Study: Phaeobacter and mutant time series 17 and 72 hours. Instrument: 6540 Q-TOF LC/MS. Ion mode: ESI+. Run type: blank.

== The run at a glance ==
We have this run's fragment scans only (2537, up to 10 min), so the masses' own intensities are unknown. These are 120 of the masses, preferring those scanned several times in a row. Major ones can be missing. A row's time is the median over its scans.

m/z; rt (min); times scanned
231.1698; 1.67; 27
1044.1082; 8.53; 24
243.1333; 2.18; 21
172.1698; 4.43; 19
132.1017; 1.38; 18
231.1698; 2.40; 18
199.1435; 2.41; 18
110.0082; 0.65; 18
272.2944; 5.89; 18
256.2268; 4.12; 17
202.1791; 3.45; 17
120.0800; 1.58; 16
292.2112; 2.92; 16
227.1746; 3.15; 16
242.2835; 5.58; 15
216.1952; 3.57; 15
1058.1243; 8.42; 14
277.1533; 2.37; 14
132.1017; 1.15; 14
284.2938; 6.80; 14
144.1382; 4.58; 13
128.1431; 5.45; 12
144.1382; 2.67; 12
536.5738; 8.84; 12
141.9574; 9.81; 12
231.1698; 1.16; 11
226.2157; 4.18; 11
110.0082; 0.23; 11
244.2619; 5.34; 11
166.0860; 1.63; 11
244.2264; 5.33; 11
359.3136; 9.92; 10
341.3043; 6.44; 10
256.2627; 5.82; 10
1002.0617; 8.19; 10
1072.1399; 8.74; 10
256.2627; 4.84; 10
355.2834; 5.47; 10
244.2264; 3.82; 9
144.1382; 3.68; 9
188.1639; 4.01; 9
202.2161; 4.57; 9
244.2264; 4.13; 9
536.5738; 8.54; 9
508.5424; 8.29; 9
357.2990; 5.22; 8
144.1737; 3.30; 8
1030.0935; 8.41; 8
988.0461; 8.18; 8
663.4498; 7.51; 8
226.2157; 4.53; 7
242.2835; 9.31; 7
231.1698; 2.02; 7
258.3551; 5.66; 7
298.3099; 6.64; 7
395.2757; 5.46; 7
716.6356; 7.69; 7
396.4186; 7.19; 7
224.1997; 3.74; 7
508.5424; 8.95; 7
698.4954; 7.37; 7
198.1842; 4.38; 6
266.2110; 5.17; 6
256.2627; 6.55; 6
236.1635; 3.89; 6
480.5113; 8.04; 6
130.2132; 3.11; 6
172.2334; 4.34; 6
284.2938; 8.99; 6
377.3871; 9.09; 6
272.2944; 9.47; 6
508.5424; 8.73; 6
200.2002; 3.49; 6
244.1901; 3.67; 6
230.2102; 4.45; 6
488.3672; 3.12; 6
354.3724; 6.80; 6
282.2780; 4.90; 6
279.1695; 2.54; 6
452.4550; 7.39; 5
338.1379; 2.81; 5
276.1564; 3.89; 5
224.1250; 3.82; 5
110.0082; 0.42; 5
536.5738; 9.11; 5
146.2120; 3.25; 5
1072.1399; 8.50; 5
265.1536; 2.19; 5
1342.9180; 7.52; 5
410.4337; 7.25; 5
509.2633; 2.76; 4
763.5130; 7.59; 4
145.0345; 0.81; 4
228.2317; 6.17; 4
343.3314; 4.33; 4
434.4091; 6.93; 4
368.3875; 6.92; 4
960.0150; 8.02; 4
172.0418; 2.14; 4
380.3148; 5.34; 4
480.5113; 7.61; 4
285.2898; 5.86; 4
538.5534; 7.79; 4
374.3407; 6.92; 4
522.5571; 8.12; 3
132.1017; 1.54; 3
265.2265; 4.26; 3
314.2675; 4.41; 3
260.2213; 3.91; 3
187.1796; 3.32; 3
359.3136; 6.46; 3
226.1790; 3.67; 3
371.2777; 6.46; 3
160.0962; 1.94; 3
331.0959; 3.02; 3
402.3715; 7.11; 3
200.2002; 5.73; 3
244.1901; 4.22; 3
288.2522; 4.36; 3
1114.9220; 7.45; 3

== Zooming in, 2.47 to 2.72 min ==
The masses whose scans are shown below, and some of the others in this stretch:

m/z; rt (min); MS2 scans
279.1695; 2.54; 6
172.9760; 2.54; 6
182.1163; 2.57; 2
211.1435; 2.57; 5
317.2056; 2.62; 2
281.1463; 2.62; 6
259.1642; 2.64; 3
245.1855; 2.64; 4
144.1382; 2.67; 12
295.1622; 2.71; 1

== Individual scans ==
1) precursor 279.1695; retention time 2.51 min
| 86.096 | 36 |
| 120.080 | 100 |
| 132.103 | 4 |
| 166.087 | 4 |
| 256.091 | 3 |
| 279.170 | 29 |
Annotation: Tentatively H-Phe-Leu-OH, CC(C)CC(NC(=O)C(N)Cc1ccccc1)C(=O)O or a related isomer (C15H22N2O3, [M+H]+). Likely class: Carboxylic acids and derivatives.
Fragment ions:
279.170: C15H23N2O3+ (precursor)
166.087: C9H12NO2+
132.103: C6H14NO2+
120.080: C8H10N+
86.096: C5H12N+

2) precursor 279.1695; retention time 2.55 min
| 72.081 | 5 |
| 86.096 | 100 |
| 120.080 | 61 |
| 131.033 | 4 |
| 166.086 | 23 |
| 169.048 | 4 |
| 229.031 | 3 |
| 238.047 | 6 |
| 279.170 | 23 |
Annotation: Tentatively H-Leu-Phe-OH, CC(C)CC(N)C(=O)NC(Cc1ccccc1)C(=O)O or a related isomer (C15H22N2O3, [M+H]+). Likely class: Carboxylic acids and derivatives.
Fragment ions:
279.170: C15H23N2O3+ (precursor)
166.086: C9H12NO2+
120.080: C8H10N+
86.096: C5H12N+
72.081: C4H10N+

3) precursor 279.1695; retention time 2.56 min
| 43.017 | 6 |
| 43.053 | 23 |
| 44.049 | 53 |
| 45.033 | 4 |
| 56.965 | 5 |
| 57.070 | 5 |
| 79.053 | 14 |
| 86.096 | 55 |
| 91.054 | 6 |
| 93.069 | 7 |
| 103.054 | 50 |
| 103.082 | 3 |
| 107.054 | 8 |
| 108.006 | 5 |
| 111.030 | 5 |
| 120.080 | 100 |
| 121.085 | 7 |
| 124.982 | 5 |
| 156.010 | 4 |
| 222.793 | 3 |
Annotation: Tentatively H-Leu-Phe-OH, CC(C)CC(N)C(=O)NC(Cc1ccccc1)C(=O)O or a related isomer (C15H22N2O3, [M+H]+). Likely class: Carboxylic acids and derivatives.
Fragment ions:
120.080: C8H10N+
103.054: C8H7+
93.069: C7H9+
91.054: C7H7+
86.096: C5H12N+
57.070: C4H9+
44.049: C2H6N+
43.053: C3H7+
43.017: C2H3O+

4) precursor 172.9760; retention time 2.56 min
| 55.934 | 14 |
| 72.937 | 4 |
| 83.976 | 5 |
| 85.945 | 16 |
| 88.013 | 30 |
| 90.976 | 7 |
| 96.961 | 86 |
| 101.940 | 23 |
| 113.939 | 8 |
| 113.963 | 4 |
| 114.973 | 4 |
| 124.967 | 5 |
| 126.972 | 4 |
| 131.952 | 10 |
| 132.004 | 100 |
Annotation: Likely inorganic or metal-containing ion.

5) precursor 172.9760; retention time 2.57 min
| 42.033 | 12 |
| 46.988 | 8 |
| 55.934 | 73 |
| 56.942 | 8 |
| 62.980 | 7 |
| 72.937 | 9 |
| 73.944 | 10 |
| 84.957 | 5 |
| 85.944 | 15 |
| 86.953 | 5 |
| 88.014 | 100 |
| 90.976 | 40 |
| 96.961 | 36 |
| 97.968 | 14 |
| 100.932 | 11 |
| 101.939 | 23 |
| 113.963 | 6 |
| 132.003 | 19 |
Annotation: Likely inorganic or metal-containing ion.

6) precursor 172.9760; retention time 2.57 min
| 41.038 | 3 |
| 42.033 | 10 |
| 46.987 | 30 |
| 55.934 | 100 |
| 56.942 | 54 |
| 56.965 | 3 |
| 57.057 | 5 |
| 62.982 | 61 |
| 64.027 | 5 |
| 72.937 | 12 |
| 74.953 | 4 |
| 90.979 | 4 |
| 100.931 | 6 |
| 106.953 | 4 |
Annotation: Likely inorganic or metal-containing ion.

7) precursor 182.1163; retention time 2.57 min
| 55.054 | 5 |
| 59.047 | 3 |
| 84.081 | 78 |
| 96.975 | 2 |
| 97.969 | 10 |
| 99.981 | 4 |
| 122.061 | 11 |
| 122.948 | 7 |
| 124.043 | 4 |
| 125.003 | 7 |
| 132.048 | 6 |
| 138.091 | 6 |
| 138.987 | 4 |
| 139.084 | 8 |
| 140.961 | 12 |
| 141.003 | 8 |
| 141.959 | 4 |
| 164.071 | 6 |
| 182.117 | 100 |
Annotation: Likely formula C10H15NO2 ([M+H]+, ion C10H16NO2+).
Fragment ions:
182.117: C10H16NO2+ (precursor)
138.091: C8H12NO+
122.061: C7H8NO+
84.081: C5H10N+
55.054: C4H7+

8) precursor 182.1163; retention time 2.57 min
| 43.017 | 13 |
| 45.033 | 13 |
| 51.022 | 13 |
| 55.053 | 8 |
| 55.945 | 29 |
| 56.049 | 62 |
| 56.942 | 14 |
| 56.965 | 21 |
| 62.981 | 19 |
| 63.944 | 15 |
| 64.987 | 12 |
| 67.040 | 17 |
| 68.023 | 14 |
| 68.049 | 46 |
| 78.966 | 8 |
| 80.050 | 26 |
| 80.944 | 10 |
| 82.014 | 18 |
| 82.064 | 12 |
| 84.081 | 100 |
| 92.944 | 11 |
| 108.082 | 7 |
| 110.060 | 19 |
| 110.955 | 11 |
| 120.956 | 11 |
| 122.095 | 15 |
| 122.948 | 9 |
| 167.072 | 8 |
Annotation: Likely formula C10H15NO2 ([M+H]+, ion C10H16NO2+).
Fragment ions:
110.060: C6H8NO+
84.081: C5H10N+
82.064: C5H8N+
80.050: C5H6N+
68.049: C4H6N+
56.049: C3H6N+
51.022: C4H3+
45.033: C2H5O+
43.017: C2H3O+

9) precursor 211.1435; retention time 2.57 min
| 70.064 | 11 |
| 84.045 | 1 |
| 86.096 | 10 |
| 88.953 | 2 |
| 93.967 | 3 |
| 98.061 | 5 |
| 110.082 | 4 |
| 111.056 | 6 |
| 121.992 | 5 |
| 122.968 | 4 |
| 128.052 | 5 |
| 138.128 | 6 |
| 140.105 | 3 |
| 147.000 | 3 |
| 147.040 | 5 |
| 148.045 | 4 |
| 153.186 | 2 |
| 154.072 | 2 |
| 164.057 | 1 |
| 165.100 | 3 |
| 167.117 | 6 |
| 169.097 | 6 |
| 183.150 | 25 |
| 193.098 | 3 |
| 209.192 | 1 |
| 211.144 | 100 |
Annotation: Composition C11H19N2O2+; not identified further.

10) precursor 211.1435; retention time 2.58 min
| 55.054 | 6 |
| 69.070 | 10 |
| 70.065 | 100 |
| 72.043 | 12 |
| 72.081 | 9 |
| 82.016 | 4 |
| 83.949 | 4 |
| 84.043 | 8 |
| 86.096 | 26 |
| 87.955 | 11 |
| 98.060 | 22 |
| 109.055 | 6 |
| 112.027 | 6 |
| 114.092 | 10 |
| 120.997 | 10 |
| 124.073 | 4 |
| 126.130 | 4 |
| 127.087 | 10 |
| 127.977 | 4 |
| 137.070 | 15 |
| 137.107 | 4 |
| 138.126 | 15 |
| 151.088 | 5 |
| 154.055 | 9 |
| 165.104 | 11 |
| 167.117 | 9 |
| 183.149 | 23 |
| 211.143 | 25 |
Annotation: Tentative: Cyclo(proline-leucine) (C11H18N2O2, [M+H]+), CC(C)CC1NC(=O)C2CCCN2C1=O, or a close isomer. Class: Organic acids and derivatives / Carboxylic acids and derivatives.
Fragment ions:
211.143: C11H19N2O2+ (precursor)
183.149: C10H19N2O+
127.087: C6H11N2O+
114.092: C6H12NO+
98.060: C5H8NO+
86.096: C5H12N+
70.065: C4H8N+

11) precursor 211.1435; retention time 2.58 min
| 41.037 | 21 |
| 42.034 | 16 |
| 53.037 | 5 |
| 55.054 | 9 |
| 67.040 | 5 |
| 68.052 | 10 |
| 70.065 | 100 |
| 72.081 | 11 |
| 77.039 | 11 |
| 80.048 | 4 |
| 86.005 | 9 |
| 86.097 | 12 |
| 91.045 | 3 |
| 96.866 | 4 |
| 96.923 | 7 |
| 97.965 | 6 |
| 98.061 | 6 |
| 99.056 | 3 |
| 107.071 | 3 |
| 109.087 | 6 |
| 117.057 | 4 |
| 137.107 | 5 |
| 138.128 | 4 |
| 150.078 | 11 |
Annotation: Likely formula C11H18N2O2 ([M+H]+, ion C11H19N2O2+). Likely class: Carboxylic acids and derivatives.
Candidates for C11H18N2O2 [M+H]+, with the chance of each:
Cyclo(proline-leucine), CC(C)CC1NC(=O)C2CCCN2C1=O 44%
none of these 56%
Fragment ions:
150.078: C8H10N2O+•
137.107: C8H13N2+
98.061: C5H8NO+
86.097: C5H12N+
77.039: C6H5+
72.081: C4H10N+
70.065: C4H8N+
55.054: C4H7+
42.034: C2H4N+
41.037: C3H5+

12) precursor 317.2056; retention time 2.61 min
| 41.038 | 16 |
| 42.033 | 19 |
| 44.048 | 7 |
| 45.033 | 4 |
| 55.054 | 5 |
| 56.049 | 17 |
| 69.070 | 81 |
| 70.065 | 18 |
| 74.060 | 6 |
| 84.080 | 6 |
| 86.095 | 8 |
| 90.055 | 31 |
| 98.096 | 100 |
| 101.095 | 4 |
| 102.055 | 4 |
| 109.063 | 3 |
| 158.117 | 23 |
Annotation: Tentative composition C15H29N2O5+.
Fragment ions:
158.117: C8H16NO2+
98.096: C6H12N+
90.055: C3H8NO2+
86.095: C5H12N+
84.080: C5H10N+
74.060: C3H8NO+
70.065: C4H8N+
69.070: C5H9+
56.049: C3H6N+
55.054: C4H7+
45.033: C2H5O+
44.048: C2H6N+
42.033: C2H4N+
41.038: C3H5+

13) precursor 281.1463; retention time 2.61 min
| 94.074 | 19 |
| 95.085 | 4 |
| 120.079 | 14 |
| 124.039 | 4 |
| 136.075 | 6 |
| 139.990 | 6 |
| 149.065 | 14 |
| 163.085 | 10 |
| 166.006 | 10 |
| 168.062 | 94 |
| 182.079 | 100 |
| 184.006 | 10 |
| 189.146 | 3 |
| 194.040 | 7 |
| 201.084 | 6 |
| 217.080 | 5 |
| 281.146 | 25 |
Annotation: Tentative composition C12H22N2NaO4+. A better scan would help confirm this.

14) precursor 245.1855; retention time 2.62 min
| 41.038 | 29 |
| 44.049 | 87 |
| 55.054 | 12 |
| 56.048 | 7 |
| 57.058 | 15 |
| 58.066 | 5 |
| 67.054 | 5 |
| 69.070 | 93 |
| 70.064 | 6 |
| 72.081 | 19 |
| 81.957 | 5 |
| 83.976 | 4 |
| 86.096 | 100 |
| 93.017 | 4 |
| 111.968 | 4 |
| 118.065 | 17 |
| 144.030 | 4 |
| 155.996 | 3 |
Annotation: Likely formula C12H24N2O3 ([M+H]+, ion C12H25N2O3+). Likely class: Carboxylic acids and derivatives.
Fragment ions:
118.065: C8H8N+
86.096: C5H12N+
72.081: C4H10N+
70.064: C4H8N+
69.070: C5H9+
67.054: C5H7+
58.066: C3H8N+
55.054: C4H7+
44.049: C2H6N+
41.038: C3H5+

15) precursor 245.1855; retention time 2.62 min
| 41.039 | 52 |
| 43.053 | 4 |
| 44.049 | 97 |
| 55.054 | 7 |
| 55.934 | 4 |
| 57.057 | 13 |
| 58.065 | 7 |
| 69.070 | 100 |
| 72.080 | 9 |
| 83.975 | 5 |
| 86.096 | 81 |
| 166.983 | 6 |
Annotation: Likely formula C12H24N2O3 ([M+H]+, ion C12H25N2O3+). Likely class: Carboxylic acids and derivatives.
Fragment ions:
86.096: C5H12N+
72.080: C4H10N+
69.070: C5H9+
58.065: C3H8N+
55.054: C4H7+
44.049: C2H6N+
41.039: C3H5+

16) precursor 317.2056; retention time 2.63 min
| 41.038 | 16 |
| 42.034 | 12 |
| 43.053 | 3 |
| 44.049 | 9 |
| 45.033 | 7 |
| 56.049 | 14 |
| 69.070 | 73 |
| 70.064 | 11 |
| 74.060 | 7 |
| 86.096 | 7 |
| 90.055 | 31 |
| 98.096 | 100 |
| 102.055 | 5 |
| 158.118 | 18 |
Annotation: Tentative composition C15H29N2O5+.
Fragment ions:
158.118: C8H16NO2+
102.055: C4H8NO2+
98.096: C6H12N+
90.055: C3H8NO2+
86.096: C5H12N+
74.060: C3H8NO+
70.064: C4H8N+
69.070: C5H9+
56.049: C3H6N+
45.033: C2H5O+
44.049: C2H6N+
42.034: C2H4N+
41.038: C3H5+

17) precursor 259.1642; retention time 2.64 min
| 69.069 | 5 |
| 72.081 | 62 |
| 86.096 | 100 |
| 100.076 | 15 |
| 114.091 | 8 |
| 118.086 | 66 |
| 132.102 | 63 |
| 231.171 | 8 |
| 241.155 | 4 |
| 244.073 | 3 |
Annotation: Likely formula C12H22N2O4 ([M+H]+, ion C12H23N2O4+). Likely class: Carboxylic acids and derivatives.
Candidates for C12H22N2O4 [M+H]+, with the chance of each:
CCC(C)C(NC(=O)C(NC=O)C(C)C)C(=O)O (in silico) 7%
CCC(C)C(NC=O)C(=O)NC(C(=O)O)C(C)C (in silico) 3%
none of these 90%
Fragment ions:
231.171: C11H23N2O3+
132.102: C6H14NO2+
118.086: C5H12NO2+
114.091: C6H12NO+
100.076: C5H10NO+
86.096: C5H12N+
72.081: C4H10N+

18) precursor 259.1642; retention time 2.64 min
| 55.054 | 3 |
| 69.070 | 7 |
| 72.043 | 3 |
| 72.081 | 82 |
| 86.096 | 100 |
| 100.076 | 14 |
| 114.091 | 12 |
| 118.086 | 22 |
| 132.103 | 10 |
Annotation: Likely formula C12H22N2O4 ([M+H]+, ion C12H23N2O4+). Likely class: Carboxylic acids and derivatives.
Candidates for C12H22N2O4 [M+H]+, with the chance of each:
CCC(C)C(NC(=O)C(NC=O)C(C)C)C(=O)O (in silico) 7%
CCC(C)C(NC=O)C(=O)NC(C(=O)O)C(C)C (in silico) 3%
none of these 90%
Fragment ions:
132.103: C6H14NO2+
118.086: C5H12NO2+
114.091: C6H12NO+
100.076: C5H10NO+
86.096: C5H12N+
72.081: C4H10N+
69.070: C5H9+

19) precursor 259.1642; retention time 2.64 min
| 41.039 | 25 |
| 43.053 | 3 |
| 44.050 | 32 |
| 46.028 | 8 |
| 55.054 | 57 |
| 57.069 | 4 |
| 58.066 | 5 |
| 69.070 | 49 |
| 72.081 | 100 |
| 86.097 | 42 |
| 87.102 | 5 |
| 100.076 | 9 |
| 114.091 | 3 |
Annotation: Likely formula C12H22N2O4 ([M+H]+, ion C12H23N2O4+). Likely class: Carboxylic acids and derivatives.
Candidates for C12H22N2O4 [M+H]+, with the chance of each:
CC(C)C(COC(=O)C(NC=O)C(C)C)NC=O 19%
(1-formamido-2-methylpropyl) 3-formamido-4-methylpentanoate, CC(C)C(CC(=O)OC(NC=O)C(C)C)NC=O 5%
none of these 76%
Fragment ions:
100.076: C5H10NO+
86.097: C5H12N+
72.081: C4H10N+
69.070: C5H9+
58.066: C3H8N+
57.069: C4H9+
55.054: C4H7+
46.028: CH4NO+
44.050: C2H6N+
41.039: C3H5+

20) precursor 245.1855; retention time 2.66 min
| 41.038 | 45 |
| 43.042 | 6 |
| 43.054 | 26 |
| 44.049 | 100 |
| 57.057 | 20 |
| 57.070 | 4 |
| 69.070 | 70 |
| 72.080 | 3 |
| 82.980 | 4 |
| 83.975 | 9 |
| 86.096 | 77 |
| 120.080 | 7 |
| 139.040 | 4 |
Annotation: Likely formula C12H24N2O3 ([M+H]+, ion C12H25N2O3+). Likely class: Carboxylic acids and derivatives.
Fragment ions:
120.080: C8H10N+
86.096: C5H12N+
69.070: C5H9+
57.070: C4H9+
44.049: C2H6N+
43.054: C3H7+
41.038: C3H5+

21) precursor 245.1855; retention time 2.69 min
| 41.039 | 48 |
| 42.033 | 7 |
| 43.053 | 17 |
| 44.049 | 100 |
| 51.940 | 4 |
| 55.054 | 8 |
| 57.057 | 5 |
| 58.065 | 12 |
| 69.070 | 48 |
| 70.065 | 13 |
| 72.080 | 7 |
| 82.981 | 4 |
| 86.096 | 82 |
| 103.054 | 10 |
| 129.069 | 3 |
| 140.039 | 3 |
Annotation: Likely formula C12H24N2O3 ([M+H]+, ion C12H25N2O3+). Likely class: Carboxylic acids and derivatives.
Fragment ions:
103.054: C8H7+
86.096: C5H12N+
72.080: C4H10N+
70.065: C4H8N+
69.070: C5H9+
58.065: C3H8N+
55.054: C4H7+
44.049: C2H6N+
43.053: C3H7+
42.033: C2H4N+
41.039: C3H5+

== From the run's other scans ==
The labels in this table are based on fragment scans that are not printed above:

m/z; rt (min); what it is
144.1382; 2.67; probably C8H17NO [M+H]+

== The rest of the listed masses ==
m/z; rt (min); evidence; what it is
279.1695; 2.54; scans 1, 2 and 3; tentatively H-Phe-Leu-OH or an isomer, C15H22N2O3 [M+H]+
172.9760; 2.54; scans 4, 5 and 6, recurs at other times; probably an inorganic or metal-containing ion (perhaps background, or a peak's tail)
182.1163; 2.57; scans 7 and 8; probably C10H15NO2 [M+H]+
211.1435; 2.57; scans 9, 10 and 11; tentatively Cyclo(proline-leucine) or an isomer, C11H18N2O2 [M+H]+
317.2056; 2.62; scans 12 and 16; tentatively C15H29N2O5+
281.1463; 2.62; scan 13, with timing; probably [M+Na]+ of the molecule that gives 259.1642 (C12H22N2O4)
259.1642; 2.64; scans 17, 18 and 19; probably C12H22N2O4 [M+H]+
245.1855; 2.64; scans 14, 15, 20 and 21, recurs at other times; probably C12H24N2O3 [M+H]+ (perhaps background, or a peak's tail)
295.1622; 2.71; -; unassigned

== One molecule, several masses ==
- At 2.64 min, 2 masses probably come from one molecule, C12H22N2O4: 259.1642 [M+H]+ and 281.1463 [M+Na]+.